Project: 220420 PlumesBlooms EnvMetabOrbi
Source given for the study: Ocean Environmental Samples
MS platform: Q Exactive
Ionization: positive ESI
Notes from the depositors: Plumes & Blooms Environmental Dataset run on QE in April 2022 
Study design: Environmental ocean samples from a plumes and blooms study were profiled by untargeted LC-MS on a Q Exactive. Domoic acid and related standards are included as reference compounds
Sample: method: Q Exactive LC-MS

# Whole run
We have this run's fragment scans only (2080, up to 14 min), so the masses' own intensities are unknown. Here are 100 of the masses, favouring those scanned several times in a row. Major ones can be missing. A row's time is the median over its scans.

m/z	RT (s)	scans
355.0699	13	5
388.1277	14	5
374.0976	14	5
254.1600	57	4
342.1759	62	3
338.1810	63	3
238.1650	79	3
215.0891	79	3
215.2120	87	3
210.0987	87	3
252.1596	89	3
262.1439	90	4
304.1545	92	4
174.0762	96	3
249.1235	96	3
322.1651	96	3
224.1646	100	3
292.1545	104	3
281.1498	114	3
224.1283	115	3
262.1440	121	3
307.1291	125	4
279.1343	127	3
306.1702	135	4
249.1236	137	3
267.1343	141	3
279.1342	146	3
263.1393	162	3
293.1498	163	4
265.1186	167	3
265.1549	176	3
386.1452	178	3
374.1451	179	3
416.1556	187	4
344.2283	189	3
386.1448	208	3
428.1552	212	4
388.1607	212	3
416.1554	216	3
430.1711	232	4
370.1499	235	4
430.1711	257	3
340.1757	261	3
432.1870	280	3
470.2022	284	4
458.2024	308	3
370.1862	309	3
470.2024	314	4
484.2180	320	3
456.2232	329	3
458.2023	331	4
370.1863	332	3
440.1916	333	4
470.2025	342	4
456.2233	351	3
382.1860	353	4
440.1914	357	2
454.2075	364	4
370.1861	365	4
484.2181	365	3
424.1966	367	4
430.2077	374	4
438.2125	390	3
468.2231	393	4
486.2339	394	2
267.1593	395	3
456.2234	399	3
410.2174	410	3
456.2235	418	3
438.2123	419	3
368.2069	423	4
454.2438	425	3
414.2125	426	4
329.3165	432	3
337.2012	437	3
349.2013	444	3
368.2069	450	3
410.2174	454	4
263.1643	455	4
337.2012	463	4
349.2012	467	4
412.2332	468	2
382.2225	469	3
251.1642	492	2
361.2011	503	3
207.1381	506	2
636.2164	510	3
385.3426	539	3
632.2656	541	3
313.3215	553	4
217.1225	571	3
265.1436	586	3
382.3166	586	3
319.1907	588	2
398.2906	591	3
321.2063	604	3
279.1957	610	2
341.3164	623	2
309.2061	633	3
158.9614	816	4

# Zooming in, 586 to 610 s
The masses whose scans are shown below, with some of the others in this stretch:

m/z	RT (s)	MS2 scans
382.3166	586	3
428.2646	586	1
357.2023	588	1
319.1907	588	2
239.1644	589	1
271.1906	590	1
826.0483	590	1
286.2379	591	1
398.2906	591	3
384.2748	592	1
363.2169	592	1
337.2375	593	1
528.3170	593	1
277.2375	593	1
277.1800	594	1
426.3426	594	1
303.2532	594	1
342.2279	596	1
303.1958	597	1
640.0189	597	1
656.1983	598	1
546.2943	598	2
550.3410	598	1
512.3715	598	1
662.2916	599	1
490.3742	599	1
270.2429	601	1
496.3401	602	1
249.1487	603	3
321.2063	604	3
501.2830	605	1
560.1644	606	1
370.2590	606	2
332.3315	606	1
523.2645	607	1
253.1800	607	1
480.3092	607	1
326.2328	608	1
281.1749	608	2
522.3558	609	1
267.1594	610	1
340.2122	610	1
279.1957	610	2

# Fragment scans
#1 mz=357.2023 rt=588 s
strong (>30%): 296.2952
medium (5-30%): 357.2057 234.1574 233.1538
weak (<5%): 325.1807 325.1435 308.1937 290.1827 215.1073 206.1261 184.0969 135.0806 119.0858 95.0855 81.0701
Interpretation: Best ion formula, uncertain: C17H29N2O6+. This spectrum alone may not be enough to confirm it. Much of the strong signal is not assigned to this ion.

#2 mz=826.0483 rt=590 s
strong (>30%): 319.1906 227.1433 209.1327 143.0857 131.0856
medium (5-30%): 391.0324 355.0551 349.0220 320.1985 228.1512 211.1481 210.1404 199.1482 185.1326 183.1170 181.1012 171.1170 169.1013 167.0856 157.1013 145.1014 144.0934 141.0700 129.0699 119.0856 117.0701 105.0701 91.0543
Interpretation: Low-mass fragments fit 171.1170 C13H15+, 169.1013 C13H13+, 157.1013 C12H13+, 145.1014 C11H13+, 143.0857 C11H11+, 141.0700 C11H9+, 131.0856 C10H11+, 129.0699 C10H9+, 119.0856 C9H11+, 117.0701 C9H9+, 105.0701 C8H9+, 91.0543 C7H7+. Formula: undetermined. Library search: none.

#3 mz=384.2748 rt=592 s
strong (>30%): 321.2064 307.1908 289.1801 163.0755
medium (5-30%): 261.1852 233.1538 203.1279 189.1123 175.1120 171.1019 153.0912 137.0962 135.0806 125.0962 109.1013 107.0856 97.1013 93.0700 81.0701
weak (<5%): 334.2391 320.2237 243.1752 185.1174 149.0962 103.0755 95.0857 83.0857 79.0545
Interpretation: C21H38NO5+; most likely C21H34O5 as [M+NH4]+. No structure assigned. Estimated probability 0.86.
Fragment ions: 321.2064 C19H29O4+; 307.1908 C18H27O4+; 289.1801 C18H25O3+; 203.1279 C10H19O4+; 189.1123 C9H17O4+; 175.1120 C12H15O+; 171.1019 C9H15O3+; 163.0755 C10H11O2+; 153.0912 C9H13O2+; 137.0962 C9H13O+; 135.0806 C9H11O+; 125.0962 C8H13O+; 109.1013 C8H13+; 107.0856 C8H11+; 97.1013 C7H13+; 93.0700 C7H9+; 81.0701 C6H9+; 79.0545 C6H7+

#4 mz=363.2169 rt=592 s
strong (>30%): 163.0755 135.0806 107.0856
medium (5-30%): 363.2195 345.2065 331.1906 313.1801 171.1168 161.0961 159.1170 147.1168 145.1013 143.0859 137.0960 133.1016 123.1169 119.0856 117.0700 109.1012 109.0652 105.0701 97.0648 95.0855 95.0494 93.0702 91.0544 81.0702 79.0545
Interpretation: C21H31O5+; most likely C21H30O5 as [M+H]+. No structure assigned. Estimated probability 0.87.
Fragment ions: 363.2195 C21H31O5+ (precursor); 345.2065 C21H29O4+ (H2O lost); 331.1906 C20H27O4+ (CH4O lost); 313.1801 C20H25O3+; 171.1168 C13H15+; 163.0755 C10H11O2+; 161.0961 C11H13O+; 159.1170 C12H15+; 147.1168 C11H15+; 145.1013 C11H13+; 143.0859 C11H11+; 137.0960 C9H13O+; 135.0806 C9H11O+; 133.1016 C10H13+; 123.1169 C9H15+; 119.0856 C9H11+; 117.0700 C9H9+; 109.1012 C8H13+; 109.0652 C7H9O+; 107.0856 C8H11+; 105.0701 C8H9+; 97.0648 C6H9O+; 95.0855 C7H11+; 95.0494 C6H7O+; 93.0702 C7H9+; 91.0544 C7H7+; 81.0702 C6H9+; 79.0545 C6H7+

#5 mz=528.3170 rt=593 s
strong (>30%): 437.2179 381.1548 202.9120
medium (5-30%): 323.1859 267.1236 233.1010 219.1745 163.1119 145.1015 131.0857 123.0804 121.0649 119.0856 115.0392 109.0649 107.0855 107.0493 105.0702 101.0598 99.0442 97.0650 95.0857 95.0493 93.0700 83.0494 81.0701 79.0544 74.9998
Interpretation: C27H46NO9+; most likely C27H42O9 as [M+NH4]+. No structure assigned. Estimated probability 0.90.
Fragment ions: 323.1859 C18H27O5+; 267.1236 C14H19O5+; 219.1745 C15H23O+; 163.1119 C11H15O+; 145.1015 C11H13+; 131.0857 C10H11+; 123.0804 C8H11O+; 121.0649 C8H9O+; 119.0856 C9H11+; 115.0392 C5H7O3+; 109.0649 C7H9O+; 107.0855 C8H11+; 107.0493 C7H7O+; 105.0702 C8H9+; 101.0598 C5H9O2+; 99.0442 C5H7O2+; 97.0650 C6H9O+; 95.0857 C7H11+; 95.0493 C6H7O+; 93.0700 C7H9+; 83.0494 C5H7O+; 81.0701 C6H9+; 79.0544 C6H7+

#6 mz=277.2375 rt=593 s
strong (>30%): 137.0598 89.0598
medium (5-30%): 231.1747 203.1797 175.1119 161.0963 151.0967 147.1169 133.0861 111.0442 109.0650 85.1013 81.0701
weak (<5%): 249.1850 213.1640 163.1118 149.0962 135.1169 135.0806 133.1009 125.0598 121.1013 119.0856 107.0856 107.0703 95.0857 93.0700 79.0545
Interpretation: C15H33O4+; most likely C15H32O4 as [M+H]+. No structure assigned. Estimated probability 1.00.
Chance of each structure for C15H32O4 [M+H]+: 44% 2-[2-(2-nonoxyethoxy)ethoxy]ethanol, CCCCCCCCCOCCOCCOCCO; 56% none of these
Fragment ions: 151.0967 C6H15O4+; 147.1169 C11H15+; 109.0650 C7H9O+; 95.0857 C7H11+; 85.1013 C6H13+; 81.0701 C6H9+

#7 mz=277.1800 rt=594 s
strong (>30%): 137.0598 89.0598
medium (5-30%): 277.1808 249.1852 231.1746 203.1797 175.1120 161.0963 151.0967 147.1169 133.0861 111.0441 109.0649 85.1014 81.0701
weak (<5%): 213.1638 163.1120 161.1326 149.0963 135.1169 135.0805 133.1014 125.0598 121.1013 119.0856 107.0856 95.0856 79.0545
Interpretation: Composition C17H25O3+; not identified further. A better scan would help confirm this. Estimated probability 0.97.
Fragment ions: 277.1808 C17H25O3+ (precursor); 249.1852 C16H25O2+ (CO lost); 231.1746 C16H23O+ (CH2O2 lost); 203.1797 C15H23+ (C2H2O3 lost); 175.1120 C12H15O+; 161.0963 C11H13O+; 149.0963 C10H13O+; 147.1169 C11H15+; 137.0598 C8H9O2+; 135.1169 C10H15+; 111.0441 C6H7O2+; 109.0649 C7H9O+; 95.0856 C7H11+; 85.1014 C6H13+; 81.0701 C6H9+

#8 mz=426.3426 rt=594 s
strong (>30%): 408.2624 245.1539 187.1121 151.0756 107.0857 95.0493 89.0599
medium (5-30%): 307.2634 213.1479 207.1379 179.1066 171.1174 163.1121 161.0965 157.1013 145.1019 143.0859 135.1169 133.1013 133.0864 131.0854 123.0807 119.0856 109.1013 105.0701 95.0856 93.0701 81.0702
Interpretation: C21H48NO7+; most likely C21H44O7 as [M+NH4]+. No structure assigned. Estimated probability 0.88. Class: Organooxygen compounds. A better scan would help confirm this.
Chance of each structure for C21H44O7 [M+NH4]+: 18% CCCCCCCCCOCCOCCOCCOCCOCCOCCO; 82% none of these
Fragment ions: 307.2634 C20H35O2+; 213.1479 C12H21O3+; 207.1379 C13H19O2+; 187.1121 C13H15O+; 179.1066 C11H15O2+; 171.1174 C13H15+; 163.1121 C11H15O+; 161.0965 C11H13O+; 157.1013 C12H13+; 151.0756 C9H11O2+; 145.1019 C11H13+; 143.0859 C11H11+; 135.1169 C10H15+; 133.1013 C10H13+; 133.0864 C6H13O3+; 131.0854 C10H11+; 123.0807 C8H11O+; 119.0856 C9H11+; 109.1013 C8H13+; 107.0857 C8H11+; 105.0701 C8H9+; 95.0856 C7H11+; 95.0493 C6H7O+; 93.0701 C7H9+; 89.0599 C4H9O2+; 81.0702 C6H9+

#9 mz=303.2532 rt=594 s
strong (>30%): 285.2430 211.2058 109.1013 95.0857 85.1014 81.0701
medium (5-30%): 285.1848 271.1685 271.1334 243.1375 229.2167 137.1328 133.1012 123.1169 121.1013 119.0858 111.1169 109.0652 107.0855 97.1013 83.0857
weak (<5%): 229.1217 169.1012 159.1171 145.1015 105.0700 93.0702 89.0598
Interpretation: A weak lead: MG 14:0, C17H34O4, [M+H]+. Estimated probability 0.63.
Fragment ions: 285.2430 C17H33O3+ (H2O lost); 229.2167 C14H29O2+ (C3H6O2 lost); 211.2058 C14H27O+ (C3H8O3 lost); 159.1171 C12H15+; 145.1015 C11H13+; 137.1328 C10H17+; 133.1012 C10H13+; 123.1169 C9H15+; 121.1013 C9H13+; 119.0858 C9H11+; 111.1169 C8H15+; 109.1013 C8H13+; 109.0652 C7H9O+; 107.0855 C8H11+; 105.0700 C8H9+; 97.1013 C7H13+; 95.0857 C7H11+; 93.0702 C7H9+; 85.1014 C6H13+; 83.0857 C6H11+; 81.0701 C6H9+

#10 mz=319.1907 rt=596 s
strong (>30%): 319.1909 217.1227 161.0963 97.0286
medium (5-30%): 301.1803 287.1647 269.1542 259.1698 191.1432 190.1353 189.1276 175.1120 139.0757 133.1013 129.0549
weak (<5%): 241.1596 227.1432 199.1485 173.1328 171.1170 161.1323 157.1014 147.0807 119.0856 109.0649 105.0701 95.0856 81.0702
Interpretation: Composition C19H27O4+; not identified further. Estimated probability 1.00.
Fragment ions: 319.1909 C19H27O4+ (precursor); 301.1803 C19H25O3+ (H2O lost); 287.1647 C18H23O3+ (CH4O lost); 269.1542 C18H21O2+; 259.1698 C17H23O2+ (C2H4O2 lost); 227.1432 C16H19O+ (C3H8O3 lost); 217.1227 C14H17O2+; 191.1432 C13H19O+; 189.1276 C13H17O+; 175.1120 C12H15O+; 171.1170 C13H15+; 161.0963 C11H13O+; 147.0807 C10H11O+; 139.0757 C8H11O2+; 133.1013 C10H13+; 129.0549 C6H9O3+; 109.0649 C7H9O+; 97.0286 C5H5O2+

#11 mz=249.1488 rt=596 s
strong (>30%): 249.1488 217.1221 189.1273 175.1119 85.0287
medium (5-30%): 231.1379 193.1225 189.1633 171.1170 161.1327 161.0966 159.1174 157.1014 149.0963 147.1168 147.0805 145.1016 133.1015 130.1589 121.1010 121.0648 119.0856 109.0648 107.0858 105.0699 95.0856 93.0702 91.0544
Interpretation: Composition C15H21O3+; not identified further. Estimated probability 1.00.
Fragment ions: 249.1488 C15H21O3+ (precursor); 231.1379 C15H19O2+ (H2O lost); 217.1221 C14H17O2+ (CH4O lost); 193.1225 C12H17O2+ (C3H4O lost); 189.1273 C13H17O+ (C2H4O2 lost); 175.1119 C12H15O+ (C3H6O2 lost); 171.1170 C13H15+ (C2H6O3 lost); 161.1327 C12H17+ (C3H4O3 lost); 161.0966 C11H13O+ (C4H8O2 lost); 159.1174 C12H15+ (C3H6O3 lost); 157.1014 C12H13+ (C3H8O3 lost); 149.0963 C10H13O+; 147.1168 C11H15+; 147.0805 C10H11O+; 145.1016 C11H13+; 133.1015 C10H13+; 121.1010 C9H13+; 121.0648 C8H9O+; 119.0856 C9H11+; 109.0648 C7H9O+; 107.0858 C8H11+; 105.0699 C8H9+; 95.0856 C7H11+; 93.0702 C7H9+; 91.0544 C7H7+; 85.0287 C4H5O2+

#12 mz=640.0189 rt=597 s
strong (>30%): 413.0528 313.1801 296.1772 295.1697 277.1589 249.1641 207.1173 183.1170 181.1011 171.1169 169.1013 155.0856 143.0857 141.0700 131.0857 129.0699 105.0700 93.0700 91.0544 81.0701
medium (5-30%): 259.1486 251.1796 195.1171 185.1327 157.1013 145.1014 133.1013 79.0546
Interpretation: Low-mass fragments fit 171.1169 C13H15+, 169.1013 C13H13+, 157.1013 C12H13+, 155.0856 C12H11+, 145.1014 C11H13+, 143.0857 C11H11+, 141.0700 C11H9+, 133.1013 C10H13+, 131.0857 C10H11+, 129.0699 C10H9+, 105.0700 C8H9+, 93.0700 C7H9+, 91.0544 C7H7+, 81.0701 C6H9+, 79.0546 C6H7+. Possible markers: 91.0544 (benzyl or tropylium). Formula: undetermined. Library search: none.

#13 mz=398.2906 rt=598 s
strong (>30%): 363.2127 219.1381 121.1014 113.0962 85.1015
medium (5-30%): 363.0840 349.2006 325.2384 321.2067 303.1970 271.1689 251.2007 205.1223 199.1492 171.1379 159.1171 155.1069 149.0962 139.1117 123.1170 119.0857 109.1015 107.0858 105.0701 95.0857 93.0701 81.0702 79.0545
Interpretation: C22H40NO5+; most likely C22H36O5 as [M+NH4]+. No structure assigned. A better scan would help confirm this. Estimated probability 0.79.
Fragment ions: 325.2384 C19H33O4+ (C3H7NO lost); 321.2067 C19H29O4+; 251.2007 C16H27O2+; 205.1223 C13H17O2+; 199.1492 C15H19+; 171.1379 C10H19O2+; 159.1171 C12H15+; 155.1069 C9H15O2+; 149.0962 C10H13O+; 139.1117 C9H15O+; 123.1170 C9H15+; 121.1014 C9H13+; 119.0857 C9H11+; 113.0962 C7H13O+; 109.1015 C8H13+; 107.0858 C8H11+; 105.0701 C8H9+; 95.0857 C7H11+; 93.0701 C7H9+; 85.1015 C6H13+; 81.0702 C6H9+; 79.0545 C6H7+

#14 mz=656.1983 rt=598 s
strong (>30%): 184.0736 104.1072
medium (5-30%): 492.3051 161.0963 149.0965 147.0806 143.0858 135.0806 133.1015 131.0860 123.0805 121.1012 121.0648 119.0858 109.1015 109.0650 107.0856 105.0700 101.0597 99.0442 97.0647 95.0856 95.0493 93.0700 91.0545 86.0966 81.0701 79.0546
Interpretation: Ranked ion formulas (unconfirmed): C32H34NO14+, score 0.67. Under C32H34NO14+: fragments: 161.0963 C11H13O+, 149.0965 C10H13O+, 147.0806 C10H11O+, 143.0858 C11H11+, 135.0806 C9H11O+, 133.1015 C10H13+, 131.0860 C10H11+, 123.0805 C8H11O+, 121.1012 C9H13+, 121.0648 C8H9O+, 119.0858 C9H11+, 109.1015 C8H13+, 109.0650 C7H9O+, 107.0856 C8H11+, 105.0700 C8H9+, 101.0597 C5H9O2+, 99.0442 C5H7O2+, 97.0647 C6H9O+, 95.0856 C7H11+, 95.0493 C6H7O+, 93.0700 C7H9+, 91.0545 C7H7+, 81.0701 C6H9+, 79.0546 C6H7+. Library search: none.

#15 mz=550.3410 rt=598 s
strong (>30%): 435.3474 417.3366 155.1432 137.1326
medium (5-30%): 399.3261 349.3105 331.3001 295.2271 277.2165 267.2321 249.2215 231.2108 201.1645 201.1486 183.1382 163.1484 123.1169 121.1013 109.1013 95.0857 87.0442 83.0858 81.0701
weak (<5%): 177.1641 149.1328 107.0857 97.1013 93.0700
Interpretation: C27H52NO8S+; most likely C27H48O8S as [M+NH4]+. No structure assigned. Estimated probability 0.89.
Fragment ions: 349.3105 C23H41O2+; 331.3001 C23H39O+; 295.2271 C18H31O3+; 277.2165 C18H29O2+; 267.2321 C17H31O2+; 249.2215 C17H29O+; 231.2108 C17H27+; 201.1645 C15H21+; 201.1486 C11H21O3+; 183.1382 C11H19O2+; 177.1641 C13H21+; 163.1484 C12H19+; 155.1432 C10H19O+; 149.1328 C11H17+; 137.1326 C10H17+; 123.1169 C9H15+; 121.1013 C9H13+; 109.1013 C8H13+; 107.0857 C8H11+; 97.1013 C7H13+; 95.0857 C7H11+; 93.0700 C7H9+; 87.0442 C4H7O2+; 83.0858 C6H11+; 81.0701 C6H9+

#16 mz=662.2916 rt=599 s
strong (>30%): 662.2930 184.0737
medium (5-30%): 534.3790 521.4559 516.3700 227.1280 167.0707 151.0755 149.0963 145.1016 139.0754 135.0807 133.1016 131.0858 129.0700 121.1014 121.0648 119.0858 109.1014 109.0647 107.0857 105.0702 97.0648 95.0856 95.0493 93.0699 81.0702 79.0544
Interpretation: Low-mass fragments fit 167.0707 C9H11O3+, 151.0755 C9H11O2+, 149.0963 C10H13O+, 145.1016 C11H13+, 139.0754 C8H11O2+, 135.0807 C9H11O+, 133.1016 C10H13+, 131.0858 C10H11+, 129.0700 C10H9+, 121.1014 C9H13+, 121.0648 C8H9O+, 119.0858 C9H11+, 109.1014 C8H13+, 109.0647 C7H9O+, 107.0857 C8H11+, 105.0702 C8H9+, 97.0648 C6H9O+, 95.0856 C7H11+, 95.0493 C6H7O+, 93.0699 C7H9+, 81.0702 C6H9+, 79.0544 C6H7+. Formula: undetermined. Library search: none.

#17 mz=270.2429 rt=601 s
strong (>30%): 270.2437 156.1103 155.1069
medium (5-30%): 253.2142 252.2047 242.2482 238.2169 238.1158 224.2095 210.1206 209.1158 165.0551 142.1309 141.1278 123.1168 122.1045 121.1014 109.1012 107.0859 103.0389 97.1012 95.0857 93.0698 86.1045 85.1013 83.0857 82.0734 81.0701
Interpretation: Best ion formula, uncertain: C16H32NO2+.

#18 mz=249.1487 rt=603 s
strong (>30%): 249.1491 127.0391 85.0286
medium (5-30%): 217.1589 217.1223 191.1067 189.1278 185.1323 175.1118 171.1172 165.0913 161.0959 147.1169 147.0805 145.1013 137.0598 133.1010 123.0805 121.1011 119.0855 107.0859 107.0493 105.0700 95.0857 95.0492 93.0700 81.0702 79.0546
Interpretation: Composition C15H21O3+; not identified further. Estimated probability 1.00.
Fragment ions: 249.1491 C15H21O3+ (precursor); 217.1223 C14H17O2+ (CH4O lost); 191.1067 C12H15O2+ (C3H6O lost); 189.1278 C13H17O+ (C2H4O2 lost); 185.1323 C14H17+ (CH2O2 + H2O lost); 175.1118 C12H15O+ (C3H6O2 lost); 171.1172 C13H15+ (C2H6O3 lost); 165.0913 C10H13O2+ (C5H8O lost); 161.0959 C11H13O+ (C4H8O2 lost); 147.1169 C11H15+; 147.0805 C10H11O+; 145.1013 C11H13+; 137.0598 C8H9O2+; 133.1010 C10H13+; 127.0391 C6H7O3+; 123.0805 C8H11O+; 121.1011 C9H13+; 119.0855 C9H11+; 107.0859 C8H11+; 107.0493 C7H7O+; 105.0700 C8H9+; 95.0857 C7H11+; 95.0492 C6H7O+; 93.0700 C7H9+; 85.0286 C4H5O2+; 81.0702 C6H9+; 79.0546 C6H7+

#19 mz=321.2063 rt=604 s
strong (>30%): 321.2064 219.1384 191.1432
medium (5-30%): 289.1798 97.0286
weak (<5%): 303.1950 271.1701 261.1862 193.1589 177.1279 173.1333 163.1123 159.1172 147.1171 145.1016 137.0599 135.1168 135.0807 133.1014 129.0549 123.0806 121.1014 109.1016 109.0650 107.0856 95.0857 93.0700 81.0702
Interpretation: C19H29O4+; most likely C19H28O4 as [M+H]+. No structure assigned. Estimated probability 0.72.
Fragment ions: 321.2064 C19H29O4+ (precursor); 303.1950 C19H27O3+ (H2O lost); 289.1798 C18H25O3+ (CH4O lost); 219.1384 C14H19O2+; 193.1589 C13H21O+; 191.1432 C13H19O+; 177.1279 C12H17O+; 173.1333 C13H17+; 163.1123 C11H15O+; 135.1168 C10H15+; 135.0807 C9H11O+; 129.0549 C6H9O3+; 123.0806 C8H11O+; 121.1014 C9H13+; 97.0286 C5H5O2+; 95.0857 C7H11+; 81.0702 C6H9+

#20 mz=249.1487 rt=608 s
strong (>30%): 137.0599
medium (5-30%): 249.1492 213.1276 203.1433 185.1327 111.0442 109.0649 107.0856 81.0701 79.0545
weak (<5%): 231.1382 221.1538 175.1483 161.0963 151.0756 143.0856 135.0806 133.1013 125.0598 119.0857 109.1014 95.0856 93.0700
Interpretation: Composition C15H21O3+; not identified further. Estimated probability 1.00.
Fragment ions: 249.1492 C15H21O3+ (precursor); 213.1276 C15H17O+ (2 H2O lost); 203.1433 C14H19O+ (CH2O2 lost); 185.1327 C14H17+ (CH2O2 + H2O lost); 175.1483 C13H19+ (C2H2O3 lost); 137.0599 C8H9O2+; 111.0442 C6H7O2+; 109.0649 C7H9O+; 107.0856 C8H11+; 81.0701 C6H9+; 79.0545 C6H7+

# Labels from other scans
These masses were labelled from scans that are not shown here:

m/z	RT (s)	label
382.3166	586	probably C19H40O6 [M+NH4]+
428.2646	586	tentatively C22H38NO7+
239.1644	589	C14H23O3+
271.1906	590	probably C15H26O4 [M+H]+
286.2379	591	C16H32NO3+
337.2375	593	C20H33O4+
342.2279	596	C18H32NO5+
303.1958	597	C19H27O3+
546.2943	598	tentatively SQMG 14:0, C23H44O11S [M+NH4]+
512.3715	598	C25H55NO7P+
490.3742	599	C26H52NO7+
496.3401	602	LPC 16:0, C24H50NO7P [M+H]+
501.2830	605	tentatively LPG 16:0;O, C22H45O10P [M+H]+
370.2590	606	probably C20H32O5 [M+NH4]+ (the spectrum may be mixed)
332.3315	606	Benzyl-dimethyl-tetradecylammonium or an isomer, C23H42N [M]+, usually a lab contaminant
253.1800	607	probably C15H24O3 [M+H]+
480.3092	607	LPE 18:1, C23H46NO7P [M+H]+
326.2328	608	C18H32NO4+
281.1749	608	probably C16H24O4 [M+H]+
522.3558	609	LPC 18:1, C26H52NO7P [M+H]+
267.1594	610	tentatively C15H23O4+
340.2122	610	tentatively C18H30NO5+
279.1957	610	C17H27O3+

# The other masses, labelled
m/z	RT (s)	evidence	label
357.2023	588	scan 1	tentatively C17H29N2O6+ (the spectrum may be mixed)
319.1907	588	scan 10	C19H27O4+
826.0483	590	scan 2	not assigned
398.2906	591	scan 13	probably C22H36O5 [M+NH4]+
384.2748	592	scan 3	probably C21H34O5 [M+NH4]+
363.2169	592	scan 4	probably C21H30O5 [M+H]+
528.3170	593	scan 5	probably C27H42O9 [M+NH4]+
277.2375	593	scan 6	probably C15H32O4 [M+H]+
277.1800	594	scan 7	probably C17H25O3+
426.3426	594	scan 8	probably C21H44O7 [M+NH4]+
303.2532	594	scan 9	tentatively MG 14:0, C17H34O4 [M+H]+
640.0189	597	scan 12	not assigned
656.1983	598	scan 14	not assigned
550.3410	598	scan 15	probably C27H48O8S [M+NH4]+
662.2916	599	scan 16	not assigned
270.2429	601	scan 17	tentatively C16H32NO2+
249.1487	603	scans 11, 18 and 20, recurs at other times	C15H21O3+ (perhaps background, or a peak's tail)
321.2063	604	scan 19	probably C19H28O4 [M+H]+
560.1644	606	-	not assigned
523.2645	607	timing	probably [M+Na]+ of the molecule that gives 501.2830 (tentatively LPG 16:0;O)

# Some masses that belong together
- At 605 s, 2 masses probably come from one molecule, tentatively LPG 16:0;O (C22H45O10P): 501.2830 [M+H]+ and 523.2645 [M+Na]+.